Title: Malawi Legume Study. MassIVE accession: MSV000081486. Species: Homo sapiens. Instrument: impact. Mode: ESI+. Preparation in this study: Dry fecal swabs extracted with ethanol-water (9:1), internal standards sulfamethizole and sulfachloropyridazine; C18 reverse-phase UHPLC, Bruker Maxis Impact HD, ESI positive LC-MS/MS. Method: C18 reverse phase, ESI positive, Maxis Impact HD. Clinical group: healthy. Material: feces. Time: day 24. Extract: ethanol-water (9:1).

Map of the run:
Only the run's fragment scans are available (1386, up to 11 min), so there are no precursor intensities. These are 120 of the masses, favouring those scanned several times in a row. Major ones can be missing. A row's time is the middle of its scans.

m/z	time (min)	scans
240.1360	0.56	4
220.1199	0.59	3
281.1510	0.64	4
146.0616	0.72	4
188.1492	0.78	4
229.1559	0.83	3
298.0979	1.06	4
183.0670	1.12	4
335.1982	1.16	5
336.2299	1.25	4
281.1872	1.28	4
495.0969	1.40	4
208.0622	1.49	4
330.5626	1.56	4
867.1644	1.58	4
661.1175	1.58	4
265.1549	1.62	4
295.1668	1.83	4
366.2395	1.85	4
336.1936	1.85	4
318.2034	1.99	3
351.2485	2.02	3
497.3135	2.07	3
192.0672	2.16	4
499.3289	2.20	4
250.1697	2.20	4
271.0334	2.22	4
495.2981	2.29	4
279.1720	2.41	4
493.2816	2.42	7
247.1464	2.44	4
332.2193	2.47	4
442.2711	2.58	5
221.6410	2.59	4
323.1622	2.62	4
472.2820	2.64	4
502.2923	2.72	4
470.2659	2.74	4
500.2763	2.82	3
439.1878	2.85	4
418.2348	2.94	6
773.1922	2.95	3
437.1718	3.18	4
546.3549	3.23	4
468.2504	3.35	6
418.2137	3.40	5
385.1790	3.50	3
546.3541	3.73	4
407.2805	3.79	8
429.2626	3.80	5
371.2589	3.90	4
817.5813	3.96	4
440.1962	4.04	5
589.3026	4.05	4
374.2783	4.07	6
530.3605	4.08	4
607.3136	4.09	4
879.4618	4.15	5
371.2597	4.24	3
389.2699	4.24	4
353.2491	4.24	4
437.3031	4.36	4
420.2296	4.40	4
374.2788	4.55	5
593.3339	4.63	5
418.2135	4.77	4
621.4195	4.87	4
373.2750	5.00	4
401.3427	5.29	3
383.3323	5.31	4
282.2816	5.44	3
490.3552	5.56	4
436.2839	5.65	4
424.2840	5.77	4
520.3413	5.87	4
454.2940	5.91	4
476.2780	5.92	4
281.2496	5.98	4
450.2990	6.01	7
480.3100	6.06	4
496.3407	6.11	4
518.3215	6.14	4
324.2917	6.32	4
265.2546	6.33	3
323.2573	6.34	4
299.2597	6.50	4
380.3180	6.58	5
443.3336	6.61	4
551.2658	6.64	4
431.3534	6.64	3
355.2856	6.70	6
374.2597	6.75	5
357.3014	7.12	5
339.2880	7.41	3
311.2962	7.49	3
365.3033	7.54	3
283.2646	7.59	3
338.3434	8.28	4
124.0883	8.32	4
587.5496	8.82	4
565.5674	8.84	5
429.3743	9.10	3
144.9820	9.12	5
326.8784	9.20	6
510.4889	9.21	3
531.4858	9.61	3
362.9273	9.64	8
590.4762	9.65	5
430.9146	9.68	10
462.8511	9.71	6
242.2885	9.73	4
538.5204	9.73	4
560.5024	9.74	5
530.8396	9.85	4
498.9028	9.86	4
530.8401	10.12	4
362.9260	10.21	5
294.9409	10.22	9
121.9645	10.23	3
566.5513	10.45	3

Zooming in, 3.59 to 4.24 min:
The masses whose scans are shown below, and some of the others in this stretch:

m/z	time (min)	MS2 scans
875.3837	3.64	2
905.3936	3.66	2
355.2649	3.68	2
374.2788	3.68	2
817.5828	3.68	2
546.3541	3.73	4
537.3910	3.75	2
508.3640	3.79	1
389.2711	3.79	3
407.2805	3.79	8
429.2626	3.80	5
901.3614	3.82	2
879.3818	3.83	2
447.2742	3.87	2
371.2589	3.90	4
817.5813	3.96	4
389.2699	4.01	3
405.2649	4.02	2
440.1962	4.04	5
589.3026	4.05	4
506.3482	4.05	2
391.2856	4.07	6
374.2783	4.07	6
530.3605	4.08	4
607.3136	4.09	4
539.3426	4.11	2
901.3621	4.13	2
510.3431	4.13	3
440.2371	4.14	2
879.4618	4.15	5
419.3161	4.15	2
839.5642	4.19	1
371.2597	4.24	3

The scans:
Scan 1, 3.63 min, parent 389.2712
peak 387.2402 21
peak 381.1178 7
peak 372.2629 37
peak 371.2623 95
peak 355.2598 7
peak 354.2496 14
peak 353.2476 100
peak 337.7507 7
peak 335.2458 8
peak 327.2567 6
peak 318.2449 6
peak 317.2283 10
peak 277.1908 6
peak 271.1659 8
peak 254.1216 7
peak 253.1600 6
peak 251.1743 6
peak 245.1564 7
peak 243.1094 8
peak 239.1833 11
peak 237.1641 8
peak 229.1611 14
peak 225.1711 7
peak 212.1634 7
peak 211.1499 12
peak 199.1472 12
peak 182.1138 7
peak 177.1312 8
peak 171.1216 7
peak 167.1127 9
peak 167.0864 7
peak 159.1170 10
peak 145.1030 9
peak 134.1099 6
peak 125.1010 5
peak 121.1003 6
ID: Best ion formula, uncertain: C24H37O4+. Estimated probability 0.84.
Ranked candidates for C24H36O4 [M+H]+: 3,12-Diketocholanic acid, CC(CCC(=O)O)C1CCC2C3CCC4CC(=O)CCC4(C)C3CC(=O)C12C, p=22%; 3beta-Hydroxy-11-oxo-5beta-chol-8-en-24-oic Acid, CC(CCC(=O)O)C1CCC2C3=C(C(=O)CC21C)C1(C)CCC(O)CC1CC3, p=3%; other, p=75%
Peaks: 371.2623 = C24H35O3+ (H2O lost); 353.2476 = C24H33O2+ (2 H2O lost); 317.2283 = C24H29+; 245.1564 = C16H21O2+; 239.1833 = C18H23+; 229.1611 = C16H21O+; 211.1499 = C16H19+; 199.1472 = C15H19+; 167.0864 = C13H11+; 159.1170 = C12H15+; 145.1030 = C11H13+; 121.1003 = C9H13+

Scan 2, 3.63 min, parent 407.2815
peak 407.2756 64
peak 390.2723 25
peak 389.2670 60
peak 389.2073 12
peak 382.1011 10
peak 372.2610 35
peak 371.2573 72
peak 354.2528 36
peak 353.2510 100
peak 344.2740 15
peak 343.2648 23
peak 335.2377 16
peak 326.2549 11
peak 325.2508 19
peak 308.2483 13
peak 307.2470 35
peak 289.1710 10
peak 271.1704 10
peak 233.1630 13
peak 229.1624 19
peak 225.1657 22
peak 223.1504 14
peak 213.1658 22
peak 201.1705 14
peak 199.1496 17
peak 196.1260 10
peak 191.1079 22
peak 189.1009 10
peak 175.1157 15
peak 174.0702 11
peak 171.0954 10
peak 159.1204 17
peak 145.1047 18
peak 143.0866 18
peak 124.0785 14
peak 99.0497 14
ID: Mass differences fit 3 H2O to 353.2510, CH2O2 + H2O to 343.2648. Formula: undetermined. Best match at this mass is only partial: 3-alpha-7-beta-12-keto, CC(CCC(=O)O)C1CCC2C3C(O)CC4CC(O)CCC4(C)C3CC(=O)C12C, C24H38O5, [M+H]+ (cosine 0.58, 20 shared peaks). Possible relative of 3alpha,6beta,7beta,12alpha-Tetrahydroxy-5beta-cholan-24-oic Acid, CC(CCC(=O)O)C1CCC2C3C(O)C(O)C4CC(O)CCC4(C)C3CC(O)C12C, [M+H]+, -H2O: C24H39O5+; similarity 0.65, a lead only.

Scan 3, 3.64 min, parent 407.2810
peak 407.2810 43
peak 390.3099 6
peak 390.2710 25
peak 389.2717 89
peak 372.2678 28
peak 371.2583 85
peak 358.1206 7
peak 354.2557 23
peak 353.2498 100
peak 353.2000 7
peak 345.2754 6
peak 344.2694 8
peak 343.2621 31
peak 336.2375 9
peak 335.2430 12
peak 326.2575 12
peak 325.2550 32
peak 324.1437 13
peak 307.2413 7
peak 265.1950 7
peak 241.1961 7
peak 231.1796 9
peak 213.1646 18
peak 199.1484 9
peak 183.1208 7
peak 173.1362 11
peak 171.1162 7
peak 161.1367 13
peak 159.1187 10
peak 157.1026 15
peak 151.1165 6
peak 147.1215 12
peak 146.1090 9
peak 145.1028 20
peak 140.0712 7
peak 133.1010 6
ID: Likely 3-alpha-7-beta-12-keto, CC(CCC(=O)O)C1CCC2C3C(O)CC4CC(O)CCC4(C)C3CC(=O)C12C or a close isomer (C24H38O5, [M+H]+). Estimated probability 0.76.
Ranked candidates for C24H38O5 [M+H]+: 3-alpha-7-beta-12-keto, CC(CCC(=O)O)C1CCC2C3C(O)CC4CC(O)CCC4(C)C3CC(=O)C12C, p=24%; CC(CCC(=O)O)C1CCC2C3C(=O)CC4CC(O)CCC4(C)C3C(O)CC12C, p=9%; 3alpha,12beta-Dihydroxy-11-oxo-5beta-cholan-24-oic Acid, CC(CCC(=O)O)C1CCC2C3CCC4CC(O)CCC4(C)C3C(=O)C(O)C12C, p=8%; CC(CCC(=O)O)C1CC(=O)C2C3CCC4CC(O)CCC4(C)C3CC(O)C12C, p=3%; other, p=56%
Peaks: 407.2810 = precursor; 389.2717 = C24H37O4+ (H2O lost); 371.2583 = C24H35O3+ (2 H2O lost); 353.2498 = C24H33O2+ (3 H2O lost); 343.2621 = C23H35O2+ (CH2O2 + H2O lost); 325.2550 = C23H33O+; 307.2413 = C23H31+; 241.1961 = C18H25+; 213.1646 = C16H21+; 199.1484 = C15H19+; 171.1162 = C13H15+; 159.1187 = C12H15+; 157.1026 = C12H13+; 145.1028 = C11H13+; 133.1010 = C10H13+

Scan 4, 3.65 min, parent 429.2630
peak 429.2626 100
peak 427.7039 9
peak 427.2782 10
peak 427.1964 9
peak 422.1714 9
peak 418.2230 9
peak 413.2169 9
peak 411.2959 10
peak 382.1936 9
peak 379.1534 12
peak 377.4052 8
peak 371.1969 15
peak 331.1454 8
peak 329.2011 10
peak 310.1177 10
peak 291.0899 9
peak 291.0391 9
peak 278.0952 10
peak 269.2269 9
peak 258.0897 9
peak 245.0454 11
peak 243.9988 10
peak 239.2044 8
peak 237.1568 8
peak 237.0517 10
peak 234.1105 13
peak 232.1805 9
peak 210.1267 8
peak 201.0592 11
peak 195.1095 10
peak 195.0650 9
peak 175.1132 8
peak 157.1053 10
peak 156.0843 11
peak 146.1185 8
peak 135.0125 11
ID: Appears at about the same time as scan 3, and the two masses fit one molecule, C24H38O5, as [M+H]+ there and [M+Na]+ here. The ion is then C24H38NaO5+.

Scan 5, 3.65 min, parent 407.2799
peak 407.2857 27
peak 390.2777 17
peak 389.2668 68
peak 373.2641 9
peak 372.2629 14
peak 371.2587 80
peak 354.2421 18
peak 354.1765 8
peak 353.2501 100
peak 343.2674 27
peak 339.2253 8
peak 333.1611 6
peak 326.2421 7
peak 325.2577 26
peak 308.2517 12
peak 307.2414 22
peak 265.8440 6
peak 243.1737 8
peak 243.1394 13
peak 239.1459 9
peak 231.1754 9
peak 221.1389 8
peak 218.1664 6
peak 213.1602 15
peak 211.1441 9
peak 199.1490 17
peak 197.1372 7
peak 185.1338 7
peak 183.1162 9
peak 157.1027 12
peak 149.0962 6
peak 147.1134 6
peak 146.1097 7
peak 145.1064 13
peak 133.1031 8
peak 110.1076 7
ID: Likely 3-alpha-7-beta-12-keto, CC(CCC(=O)O)C1CCC2C3C(O)CC4CC(O)CCC4(C)C3CC(=O)C12C or a close isomer (C24H38O5, [M+H]+). Estimated probability 0.75.
Ranked candidates for C24H38O5 [M+H]+: 3-alpha-7-beta-12-keto, CC(CCC(=O)O)C1CCC2C3C(O)CC4CC(O)CCC4(C)C3CC(=O)C12C, p=24%; CC(CCC(=O)O)C1CCC2C3C(=O)CC4CC(O)CCC4(C)C3C(O)CC12C, p=9%; 3alpha,12beta-Dihydroxy-11-oxo-5beta-cholan-24-oic Acid, CC(CCC(=O)O)C1CCC2C3CCC4CC(O)CCC4(C)C3C(=O)C(O)C12C, p=8%; CC(CCC(=O)O)C1CC(=O)C2C3CCC4CC(O)CCC4(C)C3CC(O)C12C, p=3%; other, p=56%
Peaks: 407.2857 = precursor; 389.2668 = C24H37O4+ (H2O lost); 371.2587 = C24H35O3+ (2 H2O lost); 353.2501 = C24H33O2+ (3 H2O lost); 343.2674 = C23H35O2+ (CH2O2 + H2O lost); 325.2577 = C23H33O+; 307.2414 = C23H31+; 243.1737 = C17H23O+; 231.1754 = C16H23O+; 199.1490 = C15H19+; 185.1338 = C14H17+; 183.1162 = C14H15+; 157.1027 = C12H13+; 149.0962 = C10H13O+; 133.1031 = C10H13+

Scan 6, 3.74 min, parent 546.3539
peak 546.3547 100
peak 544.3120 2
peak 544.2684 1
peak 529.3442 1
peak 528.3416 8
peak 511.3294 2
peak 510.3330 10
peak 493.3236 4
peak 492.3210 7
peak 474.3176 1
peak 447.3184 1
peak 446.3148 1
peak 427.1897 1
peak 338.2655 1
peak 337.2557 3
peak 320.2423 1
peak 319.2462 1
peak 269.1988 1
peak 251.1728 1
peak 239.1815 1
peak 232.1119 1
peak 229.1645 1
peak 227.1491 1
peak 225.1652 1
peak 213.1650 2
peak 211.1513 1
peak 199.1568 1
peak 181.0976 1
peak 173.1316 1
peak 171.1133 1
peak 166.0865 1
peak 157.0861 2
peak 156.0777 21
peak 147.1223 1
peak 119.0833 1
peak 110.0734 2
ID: Level 3: C30H47N3O6 | [M+H]+ | His-CA or isomer | CC(CCC(=O)NC(Cc1c[nH]cn1)C(=O)O)C1CCC2C3C(O)CC4CC(O)CCC4(C)C3CC(O)C12C.
Peaks: 546.3547 = precursor; 528.3416 = C30H46N3O5+ (H2O lost); 510.3330 = C30H44N3O4+ (2 H2O lost); 492.3210 = C30H42N3O3+ (3 H2O lost); 474.3176 = C30H40N3O2+; 447.3184 = C27H43O5+ (C3H5N3O lost); 337.2557 = C24H33O+; 225.1652 = C17H21+; 213.1650 = C16H21+; 211.1513 = C16H19+; 157.0861 = C8H13O3+; 156.0777 = C6H10N3O2+

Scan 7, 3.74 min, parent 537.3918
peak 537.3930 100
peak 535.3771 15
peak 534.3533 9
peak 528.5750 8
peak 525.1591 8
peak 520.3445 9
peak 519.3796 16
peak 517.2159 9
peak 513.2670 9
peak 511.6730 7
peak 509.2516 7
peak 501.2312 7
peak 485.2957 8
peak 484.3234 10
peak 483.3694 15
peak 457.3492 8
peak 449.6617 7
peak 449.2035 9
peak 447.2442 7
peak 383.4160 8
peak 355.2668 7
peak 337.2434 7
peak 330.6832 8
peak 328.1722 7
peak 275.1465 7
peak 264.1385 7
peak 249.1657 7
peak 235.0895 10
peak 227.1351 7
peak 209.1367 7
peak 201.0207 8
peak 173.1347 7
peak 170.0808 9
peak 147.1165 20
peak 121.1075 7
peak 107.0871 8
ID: Composition C30H53N2O6+; not identified further. This scan alone may not settle the call.

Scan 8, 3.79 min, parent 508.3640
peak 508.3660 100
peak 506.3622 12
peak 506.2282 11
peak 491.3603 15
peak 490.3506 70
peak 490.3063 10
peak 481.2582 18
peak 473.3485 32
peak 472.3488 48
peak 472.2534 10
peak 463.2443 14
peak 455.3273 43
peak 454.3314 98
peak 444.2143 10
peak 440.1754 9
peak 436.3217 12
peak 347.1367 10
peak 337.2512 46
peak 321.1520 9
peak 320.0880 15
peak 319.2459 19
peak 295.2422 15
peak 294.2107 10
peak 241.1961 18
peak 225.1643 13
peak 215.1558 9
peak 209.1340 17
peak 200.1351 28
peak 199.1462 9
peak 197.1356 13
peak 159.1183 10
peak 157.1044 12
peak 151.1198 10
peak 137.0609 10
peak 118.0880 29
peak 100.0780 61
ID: Composition C29H50NO6+; not identified further. Estimated probability 0.97.
Ranked candidates for C29H49NO6 [M+H]+: CC(C)OC(=O)CNC(=O)CCC(C)C1CCC2C3C(O)CC4CC(O)CCC4(C)C3CC(O)C12C, p=14%; Val-CA, CC(C)C(NC(=O)CCC(C)C1CCC2C3C(O)CC4CC(O)CCC4(C)C3CC(O)C12C)C(=O)O, p=3%; CC(CCC(=O)NCCCCC(=O)O)C1CCC2C3C(O)C(O)C4CC(O)CCC4(C)C3CCC12C (in silico), p=3%; other, p=80%
Peaks: 490.3506 = C29H48NO5+ (H2O lost); 472.3488 = C29H46NO4+ (2 H2O lost); 454.3314 = C29H44NO3+ (3 H2O lost); 436.3217 = C29H42NO2+; 319.2459 = C17H35O5+; 294.2107 = C17H28NO3+; 241.1961 = C18H25+; 225.1643 = C17H21+; 209.1340 = C16H17+; 197.1356 = C15H17+; 159.1183 = C12H15+; 137.0609 = C8H9O2+; 118.0880 = C5H12NO2+; 100.0780 = C5H10NO+

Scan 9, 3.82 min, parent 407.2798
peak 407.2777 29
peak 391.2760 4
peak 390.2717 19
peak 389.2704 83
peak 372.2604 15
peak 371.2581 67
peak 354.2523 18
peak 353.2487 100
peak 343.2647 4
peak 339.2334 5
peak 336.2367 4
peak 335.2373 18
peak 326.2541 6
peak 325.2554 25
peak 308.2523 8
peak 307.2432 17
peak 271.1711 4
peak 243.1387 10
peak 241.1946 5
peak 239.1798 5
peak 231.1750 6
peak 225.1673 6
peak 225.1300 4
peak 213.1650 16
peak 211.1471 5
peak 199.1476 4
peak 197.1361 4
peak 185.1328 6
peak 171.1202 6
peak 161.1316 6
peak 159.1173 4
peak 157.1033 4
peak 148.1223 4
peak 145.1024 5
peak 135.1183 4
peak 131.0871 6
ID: C24H38O5, [M+H]+: 3-alpha-7-beta-12-keto or an isomer (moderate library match). O=C1CC2C(C(O)CC3CC(O)CCC32C)C2CCC(C(C)CCC(=O)O)C12C.
Peaks: 407.2777 = precursor; 389.2704 = C24H37O4+ (H2O lost); 371.2581 = C24H35O3+ (2 H2O lost); 353.2487 = C24H33O2+ (3 H2O lost); 343.2647 = C23H35O2+ (CH2O2 + H2O lost); 335.2373 = C24H31O+; 325.2554 = C23H33O+; 307.2432 = C23H31+; 231.1750 = C16H23O+; 213.1650 = C16H21+; 211.1471 = C16H19+; 199.1476 = C15H19+; 185.1328 = C14H17+; 161.1316 = C12H17+; 159.1173 = C12H15+; 157.1033 = C12H13+; 145.1024 = C11H13+; 135.1183 = C10H15+; 131.0871 = C10H11+

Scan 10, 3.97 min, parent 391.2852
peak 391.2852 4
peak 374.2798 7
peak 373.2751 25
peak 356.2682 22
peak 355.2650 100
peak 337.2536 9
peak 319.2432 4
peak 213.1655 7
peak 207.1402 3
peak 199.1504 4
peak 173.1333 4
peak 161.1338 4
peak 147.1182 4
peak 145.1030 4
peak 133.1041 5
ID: Composition C24H39O4+; not identified further. Estimated probability 1.00.
Peaks: 391.2852 = precursor; 373.2751 = C24H37O3+ (H2O lost); 355.2650 = C24H35O2+ (2 H2O lost); 337.2536 = C24H33O+ (3 H2O lost); 213.1655 = C16H21+; 147.1182 = C11H15+; 145.1030 = C11H13+

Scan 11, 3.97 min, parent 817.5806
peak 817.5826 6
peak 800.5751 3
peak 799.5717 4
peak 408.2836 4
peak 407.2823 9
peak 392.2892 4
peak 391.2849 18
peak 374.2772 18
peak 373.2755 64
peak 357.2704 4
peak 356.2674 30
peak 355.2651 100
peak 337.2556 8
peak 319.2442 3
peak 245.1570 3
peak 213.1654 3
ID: Best ion formula, uncertain: C48H81O10+. Estimated probability 0.72.
Peaks: 817.5826 = precursor; 407.2823 = C24H39O5+; 391.2849 = C24H39O4+; 373.2755 = C24H37O3+; 355.2651 = C24H35O2+; 337.2556 = C24H33O+

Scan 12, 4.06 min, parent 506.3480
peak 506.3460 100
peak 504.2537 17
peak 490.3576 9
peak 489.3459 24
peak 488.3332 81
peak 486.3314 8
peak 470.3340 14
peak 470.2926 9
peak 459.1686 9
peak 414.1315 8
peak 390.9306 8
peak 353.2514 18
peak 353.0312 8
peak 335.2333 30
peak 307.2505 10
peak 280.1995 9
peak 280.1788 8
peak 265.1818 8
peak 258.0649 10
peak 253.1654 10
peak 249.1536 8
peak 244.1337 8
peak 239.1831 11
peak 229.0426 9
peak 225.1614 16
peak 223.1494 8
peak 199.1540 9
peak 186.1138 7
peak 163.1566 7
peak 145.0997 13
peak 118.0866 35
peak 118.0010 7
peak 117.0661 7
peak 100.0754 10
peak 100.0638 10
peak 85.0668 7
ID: Best ion formula, uncertain: C29H48NO6+.

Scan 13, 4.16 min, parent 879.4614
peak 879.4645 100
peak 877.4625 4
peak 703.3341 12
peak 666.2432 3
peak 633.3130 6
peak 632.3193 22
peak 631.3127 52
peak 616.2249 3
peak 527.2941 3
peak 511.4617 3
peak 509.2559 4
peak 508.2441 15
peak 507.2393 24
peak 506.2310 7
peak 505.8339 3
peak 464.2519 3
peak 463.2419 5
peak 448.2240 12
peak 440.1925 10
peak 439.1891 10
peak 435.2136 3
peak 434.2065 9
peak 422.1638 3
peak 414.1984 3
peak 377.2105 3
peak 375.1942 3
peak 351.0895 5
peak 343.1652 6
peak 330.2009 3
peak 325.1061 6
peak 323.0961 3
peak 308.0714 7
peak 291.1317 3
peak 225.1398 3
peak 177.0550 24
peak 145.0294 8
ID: Best ion formula, uncertain: C42H71O19+. This scan alone may not settle the call. Estimated probability 0.83.
Peaks: 879.4645 = precursor; 703.3341 = C30H55O18+; 633.3130 = C30H49O14+; 527.2941 = C27H43O10+; 439.1891 = C29H27O4+; 377.2105 = C25H29O3+; 375.1942 = C25H27O3+; 351.0895 = C20H15O6+; 343.1652 = C13H27O10+; 177.0550 = C10H9O3+; 145.0294 = C9H5O2+

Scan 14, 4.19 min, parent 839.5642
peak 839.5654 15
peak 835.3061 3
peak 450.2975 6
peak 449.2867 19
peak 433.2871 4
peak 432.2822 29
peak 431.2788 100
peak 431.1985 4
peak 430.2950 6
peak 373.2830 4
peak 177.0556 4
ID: Composition C48H80NaO10+; not identified further. Estimated probability 0.98.

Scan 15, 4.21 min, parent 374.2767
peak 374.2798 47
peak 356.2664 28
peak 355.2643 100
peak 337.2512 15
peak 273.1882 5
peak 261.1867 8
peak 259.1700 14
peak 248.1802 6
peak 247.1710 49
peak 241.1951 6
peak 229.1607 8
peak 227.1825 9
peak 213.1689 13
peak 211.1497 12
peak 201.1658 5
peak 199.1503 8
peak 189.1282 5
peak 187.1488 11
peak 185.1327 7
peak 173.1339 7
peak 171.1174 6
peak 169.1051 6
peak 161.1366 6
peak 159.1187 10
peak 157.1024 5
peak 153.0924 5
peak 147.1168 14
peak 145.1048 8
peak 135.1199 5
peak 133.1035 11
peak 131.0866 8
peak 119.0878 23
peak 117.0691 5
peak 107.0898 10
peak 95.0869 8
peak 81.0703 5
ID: Low-mass fragments fit 95.0869 C7H11+. Tentative formulas, best first: C22H36N3O2+ 0.15. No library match.

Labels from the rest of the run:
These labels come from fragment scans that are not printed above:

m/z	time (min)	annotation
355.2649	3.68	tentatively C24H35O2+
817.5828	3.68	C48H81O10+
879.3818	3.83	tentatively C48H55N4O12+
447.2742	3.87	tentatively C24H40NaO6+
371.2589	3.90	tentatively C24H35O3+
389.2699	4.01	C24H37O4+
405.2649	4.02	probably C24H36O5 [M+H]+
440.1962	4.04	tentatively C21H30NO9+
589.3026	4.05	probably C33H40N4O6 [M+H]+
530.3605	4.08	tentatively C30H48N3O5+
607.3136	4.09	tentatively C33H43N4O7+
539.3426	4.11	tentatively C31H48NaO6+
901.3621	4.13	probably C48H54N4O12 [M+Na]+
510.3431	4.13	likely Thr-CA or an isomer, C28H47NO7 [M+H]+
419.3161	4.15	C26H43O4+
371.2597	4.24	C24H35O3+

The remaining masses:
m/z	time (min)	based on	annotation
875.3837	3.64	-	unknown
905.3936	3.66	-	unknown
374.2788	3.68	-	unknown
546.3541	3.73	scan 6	tentatively His-CA or an isomer, C30H47N3O6 [M+H]+
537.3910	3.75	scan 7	probably C30H53N2O6+
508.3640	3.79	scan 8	C29H50NO6+
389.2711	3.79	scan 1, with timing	probably [M+H-H2O]+ of the molecule that gives 407.2805 (likely 3-alpha-7-beta-12-keto or an isomer)
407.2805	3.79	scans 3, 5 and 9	likely 3-alpha-7-beta-12-keto or an isomer, C24H38O5 [M+H]+
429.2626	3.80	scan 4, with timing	probably [M+Na]+ of the molecule that gives 407.2805 (likely 3-alpha-7-beta-12-keto or an isomer)
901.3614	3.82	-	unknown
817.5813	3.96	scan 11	tentatively C48H81O10+
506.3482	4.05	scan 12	tentatively C29H48NO6+
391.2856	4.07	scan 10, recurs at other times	C24H39O4+ (perhaps background, or a peak's tail)
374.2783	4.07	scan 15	unknown
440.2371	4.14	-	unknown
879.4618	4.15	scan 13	tentatively C42H71O19+
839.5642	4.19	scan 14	C48H80NaO10+

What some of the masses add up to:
- At 3.79 min, 3 masses probably come from one molecule, likely 3-alpha-7-beta-12-keto or an isomer (C24H38O5): 407.2805 [M+H]+, 429.2626 [M+Na]+ and 389.2711 [M+H-H2O]+.